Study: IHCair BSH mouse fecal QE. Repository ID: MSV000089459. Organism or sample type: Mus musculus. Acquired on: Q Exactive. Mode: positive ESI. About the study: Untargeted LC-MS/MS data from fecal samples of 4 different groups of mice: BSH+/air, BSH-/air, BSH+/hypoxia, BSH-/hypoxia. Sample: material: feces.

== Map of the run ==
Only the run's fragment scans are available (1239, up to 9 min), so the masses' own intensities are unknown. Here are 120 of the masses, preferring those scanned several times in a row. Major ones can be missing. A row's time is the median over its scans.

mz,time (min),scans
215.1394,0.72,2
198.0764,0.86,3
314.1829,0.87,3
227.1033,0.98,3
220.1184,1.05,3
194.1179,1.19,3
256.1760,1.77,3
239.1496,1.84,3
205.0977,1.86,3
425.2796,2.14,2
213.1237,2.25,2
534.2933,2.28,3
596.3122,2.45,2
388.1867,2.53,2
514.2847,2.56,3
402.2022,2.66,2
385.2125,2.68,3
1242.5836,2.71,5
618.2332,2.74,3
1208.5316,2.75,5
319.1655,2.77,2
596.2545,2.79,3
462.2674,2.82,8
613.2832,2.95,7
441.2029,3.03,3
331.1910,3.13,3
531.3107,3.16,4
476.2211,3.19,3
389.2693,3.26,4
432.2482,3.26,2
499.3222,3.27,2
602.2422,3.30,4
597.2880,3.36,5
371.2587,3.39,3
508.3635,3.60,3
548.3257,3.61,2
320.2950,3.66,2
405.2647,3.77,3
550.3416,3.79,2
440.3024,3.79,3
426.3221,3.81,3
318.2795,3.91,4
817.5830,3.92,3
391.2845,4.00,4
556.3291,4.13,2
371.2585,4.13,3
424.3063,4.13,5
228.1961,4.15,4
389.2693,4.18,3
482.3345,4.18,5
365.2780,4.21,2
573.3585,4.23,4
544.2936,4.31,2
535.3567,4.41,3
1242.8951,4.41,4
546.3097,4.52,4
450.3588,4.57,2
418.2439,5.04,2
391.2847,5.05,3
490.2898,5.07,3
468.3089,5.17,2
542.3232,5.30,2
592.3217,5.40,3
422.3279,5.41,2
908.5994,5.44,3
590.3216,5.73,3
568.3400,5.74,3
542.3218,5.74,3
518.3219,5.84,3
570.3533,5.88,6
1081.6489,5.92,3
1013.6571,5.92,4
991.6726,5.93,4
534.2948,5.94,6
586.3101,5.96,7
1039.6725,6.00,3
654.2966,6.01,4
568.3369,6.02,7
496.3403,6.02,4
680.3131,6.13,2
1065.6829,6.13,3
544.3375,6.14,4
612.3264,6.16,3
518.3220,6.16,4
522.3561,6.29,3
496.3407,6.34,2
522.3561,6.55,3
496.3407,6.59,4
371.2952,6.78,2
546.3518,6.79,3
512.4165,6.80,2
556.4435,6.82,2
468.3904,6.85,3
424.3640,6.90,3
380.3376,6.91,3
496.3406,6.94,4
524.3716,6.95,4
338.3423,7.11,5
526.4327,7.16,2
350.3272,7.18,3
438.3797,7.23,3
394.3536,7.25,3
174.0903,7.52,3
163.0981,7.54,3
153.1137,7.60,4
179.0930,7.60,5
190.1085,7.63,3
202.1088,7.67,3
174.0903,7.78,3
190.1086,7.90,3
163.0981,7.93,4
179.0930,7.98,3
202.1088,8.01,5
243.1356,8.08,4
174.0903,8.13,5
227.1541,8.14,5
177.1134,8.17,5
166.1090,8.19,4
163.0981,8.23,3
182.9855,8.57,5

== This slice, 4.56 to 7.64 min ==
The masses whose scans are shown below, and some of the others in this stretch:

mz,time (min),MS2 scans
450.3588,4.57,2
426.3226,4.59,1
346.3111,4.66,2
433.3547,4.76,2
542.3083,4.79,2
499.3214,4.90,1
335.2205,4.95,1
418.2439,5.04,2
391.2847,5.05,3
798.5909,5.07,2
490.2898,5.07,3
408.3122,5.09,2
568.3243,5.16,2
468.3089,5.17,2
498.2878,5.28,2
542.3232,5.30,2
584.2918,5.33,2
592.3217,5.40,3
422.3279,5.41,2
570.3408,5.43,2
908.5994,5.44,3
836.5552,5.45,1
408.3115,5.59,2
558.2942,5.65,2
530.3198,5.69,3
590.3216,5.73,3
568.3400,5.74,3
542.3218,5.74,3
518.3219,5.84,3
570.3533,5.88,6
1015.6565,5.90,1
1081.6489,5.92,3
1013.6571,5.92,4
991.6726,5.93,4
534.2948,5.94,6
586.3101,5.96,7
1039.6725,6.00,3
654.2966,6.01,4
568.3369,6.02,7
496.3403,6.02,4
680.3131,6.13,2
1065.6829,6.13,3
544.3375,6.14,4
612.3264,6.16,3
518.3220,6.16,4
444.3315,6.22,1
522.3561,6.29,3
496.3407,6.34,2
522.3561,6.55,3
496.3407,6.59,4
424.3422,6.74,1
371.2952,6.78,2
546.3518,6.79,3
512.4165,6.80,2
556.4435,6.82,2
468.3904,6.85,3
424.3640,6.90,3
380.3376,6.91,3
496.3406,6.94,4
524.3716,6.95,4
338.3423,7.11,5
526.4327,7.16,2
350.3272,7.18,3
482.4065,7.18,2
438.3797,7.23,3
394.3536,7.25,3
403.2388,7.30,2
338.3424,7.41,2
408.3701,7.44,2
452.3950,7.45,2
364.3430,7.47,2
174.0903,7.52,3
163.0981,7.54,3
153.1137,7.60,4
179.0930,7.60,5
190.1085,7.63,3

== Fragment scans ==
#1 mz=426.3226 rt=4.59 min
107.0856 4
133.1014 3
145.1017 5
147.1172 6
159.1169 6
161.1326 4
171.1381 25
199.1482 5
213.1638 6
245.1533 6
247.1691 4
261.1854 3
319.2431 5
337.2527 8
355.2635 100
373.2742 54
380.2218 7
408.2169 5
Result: [M+NH4]+ of C24H40O5; best candidate, uncertain: Muricholic acid, CC(CCC(=O)O)C1CCC2C3C(O)C(O)C4CC(O)CCC4(C)C3CCC12C. Estimated probability 0.70. Likely class: Steroids and steroid derivatives.
Chance of each structure for C24H40O5 [M+NH4]+: 0.70 Muricholic acid, CC(CCC(=O)O)C1CCC2C3C(O)C(O)C4CC(O)CCC4(C)C3CCC12C | 0.05 CC(CCC(=O)O)C1CCC2C3C(O)CC4CC(O)CCC4(C)C3C(O)CC12C | 0.25 other
Peak formulas, by exact mass: 107.0856 C8H11+ | 145.1017 C11H13+ | 147.1172 C11H15+ | 159.1169 C12H15+ | 171.1381 C10H19O2+ | 199.1482 C15H19+ | 213.1638 C16H21+ | 337.2527 C24H33O+ | 355.2635 C24H35O2+ | 373.2742 C24H37O3+

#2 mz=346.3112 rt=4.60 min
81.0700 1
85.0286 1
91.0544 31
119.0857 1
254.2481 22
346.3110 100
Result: Likely formula C23H40NO ([M]+, ion C23H40NO+). Estimated probability 0.89.
Chance of each structure for C23H40NO [M]+: 0.06 CC(=O)CCCCCCCCCCCC[N+](C)(C)Cc1ccccc1 | 0.04 CCCCCCCCCCCC(=O)CC[N+](C)(C)Cc1ccccc1 (in silico) | 0.03 CCCCCCCCC(=O)CCCCC[N+](C)(C)Cc1ccccc1 (in silico) | 0.87 other
Peak formulas, by exact mass: 91.0544 C7H7+ | 254.2481 C16H32NO+ | 346.3110 precursor

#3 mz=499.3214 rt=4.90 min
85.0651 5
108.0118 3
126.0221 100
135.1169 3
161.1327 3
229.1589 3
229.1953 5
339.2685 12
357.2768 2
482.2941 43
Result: Tentative composition C26H47N2O5S+. Estimated probability 0.67.
Peak formulas, by exact mass: 85.0651 C5H9O+ | 126.0221 C2H8NO3S+ | 229.1953 C17H25+ | 339.2685 C24H35O+ | 482.2941 C26H44NO5S+

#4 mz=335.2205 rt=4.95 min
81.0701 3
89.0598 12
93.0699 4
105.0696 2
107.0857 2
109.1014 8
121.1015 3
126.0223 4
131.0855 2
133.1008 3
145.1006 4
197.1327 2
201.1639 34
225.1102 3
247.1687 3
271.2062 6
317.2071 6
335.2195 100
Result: Candidate ion formulas, none certain: C20H31O4+, score 0.82. If C20H31O4+: peaks explained: 271.2062 C19H27O+, 247.1687 C16H23O2+, 201.1639 C15H21+, 145.1006 C11H13+, 133.1008 C10H13+, 131.0855 C10H11+, 121.1015 C9H13+, 109.1014 C8H13+, 107.0857 C8H11+, 105.0696 C8H9+, 93.0699 C7H9+, 81.0701 C6H9+. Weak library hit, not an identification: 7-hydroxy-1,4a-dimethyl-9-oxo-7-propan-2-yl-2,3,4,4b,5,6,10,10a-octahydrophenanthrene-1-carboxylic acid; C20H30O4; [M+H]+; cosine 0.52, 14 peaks.

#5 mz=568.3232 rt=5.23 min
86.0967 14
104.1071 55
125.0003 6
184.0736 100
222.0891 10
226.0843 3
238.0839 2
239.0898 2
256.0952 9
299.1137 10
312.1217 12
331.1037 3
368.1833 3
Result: Tentatively the lipid PC 18:1;O2 (C26H50NO10P, [M+H]+). A better scan would help confirm this. Estimated probability 0.74.
Peak formulas, by exact mass: 86.0967 C5H12N+ | 104.1071 C5H14NO+ | 125.0003 C2H6O4P+ | 184.0736 C5H15NO4P+ | 222.0891 C8H17NO4P+ | 256.0952 C8H19NO6P+ | 299.1137 C14H19O7+

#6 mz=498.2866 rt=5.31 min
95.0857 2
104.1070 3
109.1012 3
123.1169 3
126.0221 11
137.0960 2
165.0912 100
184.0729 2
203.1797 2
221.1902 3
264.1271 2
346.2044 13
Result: Likely formula C26H43NO6S ([M+H]+, ion C26H44NO6S+). Estimated probability 0.85. Likely class: Prenol lipids.
Chance of each structure for C26H43NO6S [M+H]+: 0.16 Cc1c(C)c2c(c(C)c1O)CCC(C)(CCCC(C)CCCC(C)C(=O)NCCS(=O)(=O)O)O2 (in silico) | 0.84 other
Peak formulas, by exact mass: 126.0221 C2H8NO3S+ | 165.0912 C10H13O2+ | 346.2044 C17H32NO4S+

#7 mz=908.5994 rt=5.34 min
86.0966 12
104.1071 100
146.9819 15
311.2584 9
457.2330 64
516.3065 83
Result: By mass alone: 104.1071 C5H14NO+, 86.0966 C5H12N+. Commonly read as 104.1071 (choline), though other structures fit.

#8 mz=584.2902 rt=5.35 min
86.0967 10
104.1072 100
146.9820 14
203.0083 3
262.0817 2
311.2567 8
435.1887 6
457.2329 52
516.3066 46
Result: By mass alone: 104.1072 C5H14NO+, 86.0967 C5H12N+. Commonly read as 104.1072 (choline), though other structures fit.

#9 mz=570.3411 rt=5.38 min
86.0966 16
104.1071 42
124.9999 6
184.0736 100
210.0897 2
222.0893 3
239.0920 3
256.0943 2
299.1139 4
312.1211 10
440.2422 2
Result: Candidate ion formulas, none certain: C26H53NO10P+, score 0.60; C31H49NNaO7+, score 0.28. If C26H53NO10P+: fragment formulas: 312.1211 C11H23NO7P+, 299.1139 C14H19O7+, 184.0736 C5H15NO4P+, 124.9999 C2H6O4P+, 104.1071 C5H14NO+, 86.0966 C5H12N+.

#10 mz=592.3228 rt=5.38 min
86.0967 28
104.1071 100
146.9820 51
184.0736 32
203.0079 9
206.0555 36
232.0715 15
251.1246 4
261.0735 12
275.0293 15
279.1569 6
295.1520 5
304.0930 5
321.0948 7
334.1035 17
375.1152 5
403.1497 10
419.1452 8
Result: By mass alone: 104.1071 C5H14NO+, 86.0967 C5H12N+. Commonly read as 104.1071 (choline), though other structures fit. Candidate ion formulas, none certain: C26H52NNaO10P+, score 0.13.

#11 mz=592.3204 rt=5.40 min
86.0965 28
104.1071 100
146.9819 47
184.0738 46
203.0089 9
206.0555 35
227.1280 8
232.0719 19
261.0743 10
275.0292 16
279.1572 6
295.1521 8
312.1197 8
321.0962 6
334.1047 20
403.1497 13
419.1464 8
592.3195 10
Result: By mass alone: 104.1071 C5H14NO+, 86.0965 C5H12N+. Commonly read as 104.1071 (choline), though other structures fit.

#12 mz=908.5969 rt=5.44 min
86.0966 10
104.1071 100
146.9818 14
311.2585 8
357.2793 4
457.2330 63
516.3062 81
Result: By mass alone: 104.1071 C5H14NO+, 86.0966 C5H12N+. Commonly read as 104.1071 (choline), though other structures fit.

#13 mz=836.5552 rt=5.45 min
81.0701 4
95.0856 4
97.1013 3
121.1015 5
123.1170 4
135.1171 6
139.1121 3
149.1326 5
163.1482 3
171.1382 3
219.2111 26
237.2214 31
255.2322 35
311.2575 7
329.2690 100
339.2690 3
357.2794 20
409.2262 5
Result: By mass alone: 149.1326 C11H17+, 135.1171 C10H15+, 121.1015 C9H13+.

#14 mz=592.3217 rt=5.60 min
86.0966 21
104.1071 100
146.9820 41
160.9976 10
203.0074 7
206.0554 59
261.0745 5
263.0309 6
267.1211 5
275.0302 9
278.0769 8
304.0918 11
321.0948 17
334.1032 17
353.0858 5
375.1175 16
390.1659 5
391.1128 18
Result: By mass alone: 104.1071 C5H14NO+, 86.0966 C5H12N+. Commonly read as 104.1071 (choline), 86.0966 (leucine or isoleucine immonium), though other structures fit. Candidate ion formulas, none certain: C26H52NNaO10P+, score 0.12.

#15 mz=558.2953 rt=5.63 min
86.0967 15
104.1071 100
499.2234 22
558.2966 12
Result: Tentatively the lipid LPC 18:2 (C26H50NO7P, [M+K]+). Estimated probability 0.58.
Peak formulas, by exact mass: 86.0967 C5H12N+ | 104.1071 C5H14NO+ | 499.2234 C23H41KO7P+ | 558.2966 precursor

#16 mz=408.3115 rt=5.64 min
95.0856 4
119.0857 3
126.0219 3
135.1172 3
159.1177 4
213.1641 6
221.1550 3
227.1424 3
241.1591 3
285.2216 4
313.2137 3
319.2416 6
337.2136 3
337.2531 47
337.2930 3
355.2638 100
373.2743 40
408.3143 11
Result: Likely formula C24H38O4 ([M+NH4]+, ion C24H42NO4+). Estimated probability 0.94.
Chance of each structure for C24H38O4 [M+NH4]+: 0.28 12alpha-hydroxy-3-oxo-5beta-cholan-24-oate, CC(CCC(=O)O)C1CCC2C3CCC4CC(=O)CCC4(C)C3CC(O)C12C | 0.21 7alpha-hydroxy-3-oxo-5beta-cholan-24-oate, CC(CCC(=O)O)C1CCC2C3C(O)CC4CC(=O)CCC4(C)C3CCC12C | 0.03 CC(CCC(=O)O)C1CCC2C3CC(=O)C4CC(O)CCC4(C)C3CCC12C | 0.48 other
Peak formulas, by exact mass: 159.1177 C12H15+ | 213.1641 C16H21+ | 319.2416 C24H31+ | 337.2531 C24H33O+ | 355.2638 C24H35O2+ | 373.2743 C24H37O3+ | 408.3143 precursor

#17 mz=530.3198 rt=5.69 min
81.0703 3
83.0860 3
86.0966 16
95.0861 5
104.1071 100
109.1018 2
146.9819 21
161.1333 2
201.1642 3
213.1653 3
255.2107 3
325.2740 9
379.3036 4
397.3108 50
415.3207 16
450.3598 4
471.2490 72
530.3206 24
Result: Tentatively the lipid LPC 17:1 (C25H50NO7P, [M+Na]+). A better scan would help confirm this. Estimated probability 0.51.
Peak formulas, by exact mass: 86.0966 C5H12N+ | 95.0861 C7H11+ | 104.1071 C5H14NO+ | 146.9819 C2H5NaO4P+ | 325.2740 C20H37O3+ | 471.2490 C22H41NaO7P+ | 530.3206 precursor

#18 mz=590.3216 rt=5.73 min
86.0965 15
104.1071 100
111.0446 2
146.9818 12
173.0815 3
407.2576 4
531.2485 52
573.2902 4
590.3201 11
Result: Tentatively the lipid LPC 22:6 (C30H50NO7P, [M+Na]+). Estimated probability 0.68.
Peak formulas, by exact mass: 86.0965 C5H12N+ | 104.1071 C5H14NO+ | 146.9818 C2H5NaO4P+ | 531.2485 C27H41NaO7P+ | 590.3201 precursor

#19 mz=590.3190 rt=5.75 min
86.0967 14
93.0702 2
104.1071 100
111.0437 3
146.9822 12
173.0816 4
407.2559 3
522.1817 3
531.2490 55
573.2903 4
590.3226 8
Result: Tentatively the lipid LPC 22:6 (C30H50NO7P, [M+Na]+). Estimated probability 0.67.
Peak formulas, by exact mass: 86.0967 C5H12N+ | 104.1071 C5H14NO+ | 146.9822 C2H5NaO4P+ | 173.0816 C8H13O4+ | 531.2490 C27H41NaO7P+ | 590.3226 precursor

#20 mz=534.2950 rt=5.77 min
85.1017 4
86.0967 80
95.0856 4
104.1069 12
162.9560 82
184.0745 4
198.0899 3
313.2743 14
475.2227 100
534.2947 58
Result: Likely formula C24H50NO7P ([M+K]+, ion C24H50KNO7P+). Estimated probability 0.99.
Peak formulas, by exact mass: 86.0967 C5H12N+ | 104.1069 C5H14NO+ | 162.9560 C2H5KO4P+ | 313.2743 C19H37O3+ | 475.2227 C21H41KO7P+ | 534.2947 precursor

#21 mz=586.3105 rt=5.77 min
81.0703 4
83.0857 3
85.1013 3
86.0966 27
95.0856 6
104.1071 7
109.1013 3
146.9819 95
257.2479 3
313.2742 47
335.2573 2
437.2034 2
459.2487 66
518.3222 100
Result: By mass alone: 104.1071 C5H14NO+, 95.0856 C7H11+, 86.0966 C5H12N+. Commonly read as 86.0966 (leucine or isoleucine immonium), though other structures fit.

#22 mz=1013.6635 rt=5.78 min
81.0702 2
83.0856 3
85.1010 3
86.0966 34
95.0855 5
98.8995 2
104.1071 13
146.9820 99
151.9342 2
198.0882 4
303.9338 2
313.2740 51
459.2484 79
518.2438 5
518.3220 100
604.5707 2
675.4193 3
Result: By mass alone: 104.1071 C5H14NO+, 95.0855 C7H11+, 86.0966 C5H12N+. Commonly read as 86.0966 (leucine or isoleucine immonium), though other structures fit.

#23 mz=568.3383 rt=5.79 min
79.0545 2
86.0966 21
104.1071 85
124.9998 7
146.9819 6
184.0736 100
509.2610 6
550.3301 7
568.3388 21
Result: Comes out with scan 18, and the two masses fit one molecule, C30H50NO7P, as [M+Na]+ there and [M+H]+ here. Tentatively the lipid LPC 22:6 (C30H50NO7P, [M+H]+). Estimated probability 0.55.
Peak formulas, by exact mass: 86.0966 C5H12N+ | 104.1071 C5H14NO+ | 124.9998 C2H6O4P+ | 184.0736 C5H15NO4P+ | 550.3301 C30H49NO6P+ | 568.3388 precursor

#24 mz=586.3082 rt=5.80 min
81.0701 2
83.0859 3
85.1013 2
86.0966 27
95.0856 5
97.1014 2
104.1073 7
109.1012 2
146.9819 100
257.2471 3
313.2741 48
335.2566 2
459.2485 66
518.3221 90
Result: By mass alone: 104.1073 C5H14NO+, 86.0966 C5H12N+. Commonly read as 86.0966 (leucine or isoleucine immonium), though other structures fit.

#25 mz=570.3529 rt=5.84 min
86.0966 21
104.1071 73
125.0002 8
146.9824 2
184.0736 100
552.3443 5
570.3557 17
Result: Ion formula C30H53NO7P+; adduct and structure open. Estimated probability 1.00.
Peak formulas, by exact mass: 86.0966 C5H12N+ | 104.1071 C5H14NO+ | 125.0002 C2H6O4P+ | 184.0736 C5H15NO4P+ | 552.3443 C30H51NO6P+ | 570.3557 precursor

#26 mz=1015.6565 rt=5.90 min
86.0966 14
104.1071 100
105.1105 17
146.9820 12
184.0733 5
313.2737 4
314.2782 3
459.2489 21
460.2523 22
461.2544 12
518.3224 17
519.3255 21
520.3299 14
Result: Tentative composition C48H100N2NaO14P2+. What was isolated is the M+2 isotope of that ion. Estimated probability 0.57.

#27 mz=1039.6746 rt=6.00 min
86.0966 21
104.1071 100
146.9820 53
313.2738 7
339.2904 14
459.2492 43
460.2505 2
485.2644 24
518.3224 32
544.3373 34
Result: Probably LPC 18:2, C26H50NO7P, as [2M+H]+. This ion alone may not settle the call. Estimated probability 0.87.
Peak formulas, by exact mass: 86.0966 C5H12N+ | 104.1071 C5H14NO+ | 313.2738 C19H37O3+ | 339.2904 C21H39O3+

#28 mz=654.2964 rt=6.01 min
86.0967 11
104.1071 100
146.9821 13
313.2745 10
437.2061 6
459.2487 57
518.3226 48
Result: By mass alone: 104.1071 C5H14NO+, 86.0967 C5H12N+. Commonly read as 104.1071 (choline), though other structures fit.

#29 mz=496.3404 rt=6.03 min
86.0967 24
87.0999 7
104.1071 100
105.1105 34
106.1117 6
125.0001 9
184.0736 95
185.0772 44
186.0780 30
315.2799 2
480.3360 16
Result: This mass peaks at the same time as that of scan 20, and together they fit one molecule, C24H50NO7P, as [M+K]+ there and [M+H]+ here. Lipid: LPC 16:0 (C24H50NO7P, [M+H]+).
Peak formulas, by exact mass: 86.0967 C5H12N+ | 104.1071 C5H14NO+ | 125.0001 C2H6O4P+ | 184.0736 C5H15NO4P+

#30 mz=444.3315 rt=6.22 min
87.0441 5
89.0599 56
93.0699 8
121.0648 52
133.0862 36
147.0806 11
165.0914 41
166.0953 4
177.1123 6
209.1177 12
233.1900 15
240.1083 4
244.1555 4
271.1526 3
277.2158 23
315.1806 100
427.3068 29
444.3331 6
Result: Likely CC(C)(C)CC(C)(C)c1ccc(OCCOCCOCCOCCOCCO)cc1 (C24H42O6, [M+NH4]+). Estimated probability 0.76. Likely class: Benzene and substituted derivatives.
Chance of each structure for C24H42O6 [M+NH4]+: 0.76 CC(C)(C)CC(C)(C)c1ccc(OCCOCCOCCOCCOCCO)cc1 | 0.24 other
Peak formulas, by exact mass: 87.0441 C4H7O2+ | 93.0699 C7H9+ | 121.0648 C8H9O+ | 147.0806 C10H11O+ | 165.0914 C10H13O2+ | 209.1177 C12H17O3+ | 233.1900 C16H25O+ | 244.1555 C12H22NO4+ | 315.1806 C16H27O6+ | 427.3068 C24H43O6+ | 444.3331 precursor

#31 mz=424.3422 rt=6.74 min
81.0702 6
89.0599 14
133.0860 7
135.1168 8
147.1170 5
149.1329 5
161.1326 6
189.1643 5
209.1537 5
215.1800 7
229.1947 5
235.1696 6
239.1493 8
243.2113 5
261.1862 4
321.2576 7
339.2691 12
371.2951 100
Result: [M+NH4]+ of C25H42O4; probably Methyl Deoxycholate, COC(=O)CCC(C)C1CCC2C3CCC4CC(O)CCC4(C)C3CC(O)C12C or a near isomer. Estimated probability 0.86. Likely class: Steroids and steroid derivatives.
Chance of each structure for C25H42O4 [M+NH4]+: 0.38 Methyl Deoxycholate, COC(=O)CCC(C)C1CCC2C3CCC4CC(O)CCC4(C)C3CC(O)C12C | 0.08 COC(=O)CCC(C)C1CCC2C3C(O)CC4CC(O)CCC4(C)C3CCC12C | 0.04 COC(=O)CCC(C)C1CCC2C3CC(O)C4CC(O)CCC4(C)C3CCC12C | 0.03 COC(=O)CCC(C)C1CCC2C3CCC4CC(O)CCC4(C)C3C(O)CC12C | 0.47 other
Peak formulas, by exact mass: 81.0702 C6H9+ | 135.1168 C10H15+ | 147.1170 C11H15+ | 149.1329 C11H17+ | 161.1326 C12H17+ | 189.1643 C14H21+ | 209.1537 C13H21O2+ | 215.1800 C16H23+ | 229.1947 C17H25+ | 235.1696 C15H23O2+ | 321.2576 C24H33+ | 339.2691 C24H35O+ | 371.2951 C25H39O2+

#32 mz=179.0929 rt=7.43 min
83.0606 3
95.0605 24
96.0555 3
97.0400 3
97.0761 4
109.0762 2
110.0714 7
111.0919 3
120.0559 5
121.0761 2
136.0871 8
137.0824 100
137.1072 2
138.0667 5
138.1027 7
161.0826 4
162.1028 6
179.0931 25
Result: Likely formula C8H10N4O ([M+H]+, ion C8H11N4O+). Estimated probability 0.82.
Peak formulas, by exact mass: 95.0605 C5H7N2+ | 97.0761 C5H9N2+ | 110.0714 C5H8N3+ | 120.0559 C6H6N3+ | 136.0871 C7H10N3+ | 137.0824 C6H9N4+ | 138.0667 C6H8N3O+ | 161.0826 C8H9N4+ | 179.0931 precursor

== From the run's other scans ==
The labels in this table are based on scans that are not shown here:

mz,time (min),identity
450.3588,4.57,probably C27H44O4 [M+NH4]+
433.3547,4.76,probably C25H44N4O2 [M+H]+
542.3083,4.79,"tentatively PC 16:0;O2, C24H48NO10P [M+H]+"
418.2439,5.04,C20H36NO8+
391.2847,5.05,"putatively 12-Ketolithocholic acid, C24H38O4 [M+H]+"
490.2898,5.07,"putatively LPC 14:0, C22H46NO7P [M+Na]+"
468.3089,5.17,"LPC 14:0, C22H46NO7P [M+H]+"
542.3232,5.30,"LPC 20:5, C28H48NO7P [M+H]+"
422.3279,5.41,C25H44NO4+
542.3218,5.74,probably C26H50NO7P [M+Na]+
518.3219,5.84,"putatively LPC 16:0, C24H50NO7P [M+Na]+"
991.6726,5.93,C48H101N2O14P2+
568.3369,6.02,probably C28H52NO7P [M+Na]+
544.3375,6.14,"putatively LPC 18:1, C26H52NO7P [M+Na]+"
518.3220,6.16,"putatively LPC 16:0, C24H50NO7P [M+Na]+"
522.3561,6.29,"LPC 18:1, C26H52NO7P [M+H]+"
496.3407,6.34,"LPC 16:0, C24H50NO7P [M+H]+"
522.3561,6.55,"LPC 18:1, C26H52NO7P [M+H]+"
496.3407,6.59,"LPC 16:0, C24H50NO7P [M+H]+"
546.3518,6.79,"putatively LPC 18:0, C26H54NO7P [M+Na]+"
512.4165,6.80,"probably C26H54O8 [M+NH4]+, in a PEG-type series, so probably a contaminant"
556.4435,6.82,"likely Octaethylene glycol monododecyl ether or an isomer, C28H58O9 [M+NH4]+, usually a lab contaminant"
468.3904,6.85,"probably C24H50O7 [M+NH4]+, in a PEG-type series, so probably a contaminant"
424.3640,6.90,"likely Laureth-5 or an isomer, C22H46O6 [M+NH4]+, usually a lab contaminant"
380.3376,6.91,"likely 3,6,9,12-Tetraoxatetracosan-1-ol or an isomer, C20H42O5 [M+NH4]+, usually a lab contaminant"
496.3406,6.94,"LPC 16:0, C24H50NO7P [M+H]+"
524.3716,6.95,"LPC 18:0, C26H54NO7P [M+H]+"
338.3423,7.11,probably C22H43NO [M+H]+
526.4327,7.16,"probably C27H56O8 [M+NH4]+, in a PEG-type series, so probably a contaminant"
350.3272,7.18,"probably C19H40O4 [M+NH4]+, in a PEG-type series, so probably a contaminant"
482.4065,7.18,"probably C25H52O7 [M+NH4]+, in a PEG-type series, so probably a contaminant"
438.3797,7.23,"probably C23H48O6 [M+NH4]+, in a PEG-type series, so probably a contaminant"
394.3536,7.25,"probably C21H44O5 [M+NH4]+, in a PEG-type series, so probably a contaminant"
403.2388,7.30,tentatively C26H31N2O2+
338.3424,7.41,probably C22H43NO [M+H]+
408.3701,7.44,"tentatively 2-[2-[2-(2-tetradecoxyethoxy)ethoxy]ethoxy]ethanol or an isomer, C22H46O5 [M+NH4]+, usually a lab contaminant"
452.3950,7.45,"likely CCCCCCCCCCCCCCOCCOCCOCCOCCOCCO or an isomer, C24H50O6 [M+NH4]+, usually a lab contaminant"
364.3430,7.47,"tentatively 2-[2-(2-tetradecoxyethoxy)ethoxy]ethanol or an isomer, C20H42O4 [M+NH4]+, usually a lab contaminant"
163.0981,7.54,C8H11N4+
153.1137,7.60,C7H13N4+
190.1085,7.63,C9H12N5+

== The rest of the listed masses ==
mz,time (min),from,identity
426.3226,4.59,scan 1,"tentatively Muricholic acid, C24H40O5 [M+NH4]+"
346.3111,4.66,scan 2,probably C23H40NO [M]+
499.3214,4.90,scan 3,tentatively C26H47N2O5S+
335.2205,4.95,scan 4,unknown
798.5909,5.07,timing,probably [2M+NH4]+ of the molecule that gives 391.2847 (putatively 12-Ketolithocholic acid)
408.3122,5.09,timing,probably [M+NH4]+ of the molecule that gives 391.2847 (putatively 12-Ketolithocholic acid)
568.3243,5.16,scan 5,"tentatively PC 18:1;O2, C26H50NO10P [M+H]+"
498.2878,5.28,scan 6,probably C26H43NO6S [M+H]+
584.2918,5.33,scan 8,unknown
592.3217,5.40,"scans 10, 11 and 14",unknown
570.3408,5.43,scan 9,unknown
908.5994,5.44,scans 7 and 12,unknown
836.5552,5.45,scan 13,unknown
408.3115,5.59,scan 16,probably C24H38O4 [M+NH4]+
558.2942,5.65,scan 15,"tentatively LPC 18:2, C26H50NO7P [M+K]+"
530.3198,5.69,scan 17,"tentatively LPC 17:1, C25H50NO7P [M+Na]+, often an added standard"
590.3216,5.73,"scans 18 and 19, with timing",probably [M+Na]+ of the molecule that gives 568.3400 (tentatively LPC 22:6)
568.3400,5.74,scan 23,"tentatively LPC 22:6, C30H50NO7P [M+H]+"
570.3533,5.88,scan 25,C30H53NO7P+
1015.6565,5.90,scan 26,perhaps an isotope peak of C48H100N2NaO14P2+
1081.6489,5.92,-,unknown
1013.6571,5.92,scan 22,unknown
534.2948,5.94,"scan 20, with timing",probably [M+K]+ of the molecule that gives 496.3403 (LPC 16:0)
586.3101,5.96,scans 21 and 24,unknown
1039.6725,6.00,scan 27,"likely LPC 18:2, C26H50NO7P [2M+H]+"
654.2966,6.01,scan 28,unknown
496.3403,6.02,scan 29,"LPC 16:0, C24H50NO7P [M+H]+"
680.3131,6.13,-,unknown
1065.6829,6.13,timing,probably [2M+Na]+ of the molecule that gives 544.3375 (putatively LPC 18:1)
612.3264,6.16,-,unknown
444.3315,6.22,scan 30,"likely CC(C)(C)CC(C)(C)c1ccc(OCCOCCOCCOCCOCCO)cc1, C24H42O6 [M+NH4]+, usually a lab contaminant"
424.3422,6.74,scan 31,"likely Methyl Deoxycholate or an isomer, C25H42O4 [M+NH4]+"
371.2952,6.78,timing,probably [M+H-2H2O]+ of the molecule that gives 424.3422 (likely Methyl Deoxycholate or an isomer)
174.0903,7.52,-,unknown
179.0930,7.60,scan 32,probably C8H10N4O [M+H]+

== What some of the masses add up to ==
- At 5.05 min, 3 masses probably come from one molecule, putatively 12-Ketolithocholic acid (C24H38O4): 391.2847 [M+H]+, 408.3122 [M+NH4]+ and 798.5909 [2M+NH4]+.
- At 5.74 min, 2 masses probably come from one molecule, tentatively LPC 22:6 (C30H50NO7P): 568.3400 [M+H]+ and 590.3216 [M+Na]+.
- At 6.02 min, 2 masses probably come from one molecule, LPC 16:0 (C24H50NO7P): 496.3403 [M+H]+ and 534.2948 [M+K]+.
- At 6.14 min, 2 masses probably come from one molecule, putatively LPC 18:1 (C26H52NO7P): 544.3375 [M+Na]+ and 1065.6829 [2M+Na]+.
- At 6.74 min, 2 masses probably come from one molecule, likely Methyl Deoxycholate or an isomer (C25H42O4): 424.3422 [M+NH4]+ and 371.2952 [M+H-2H2O]+.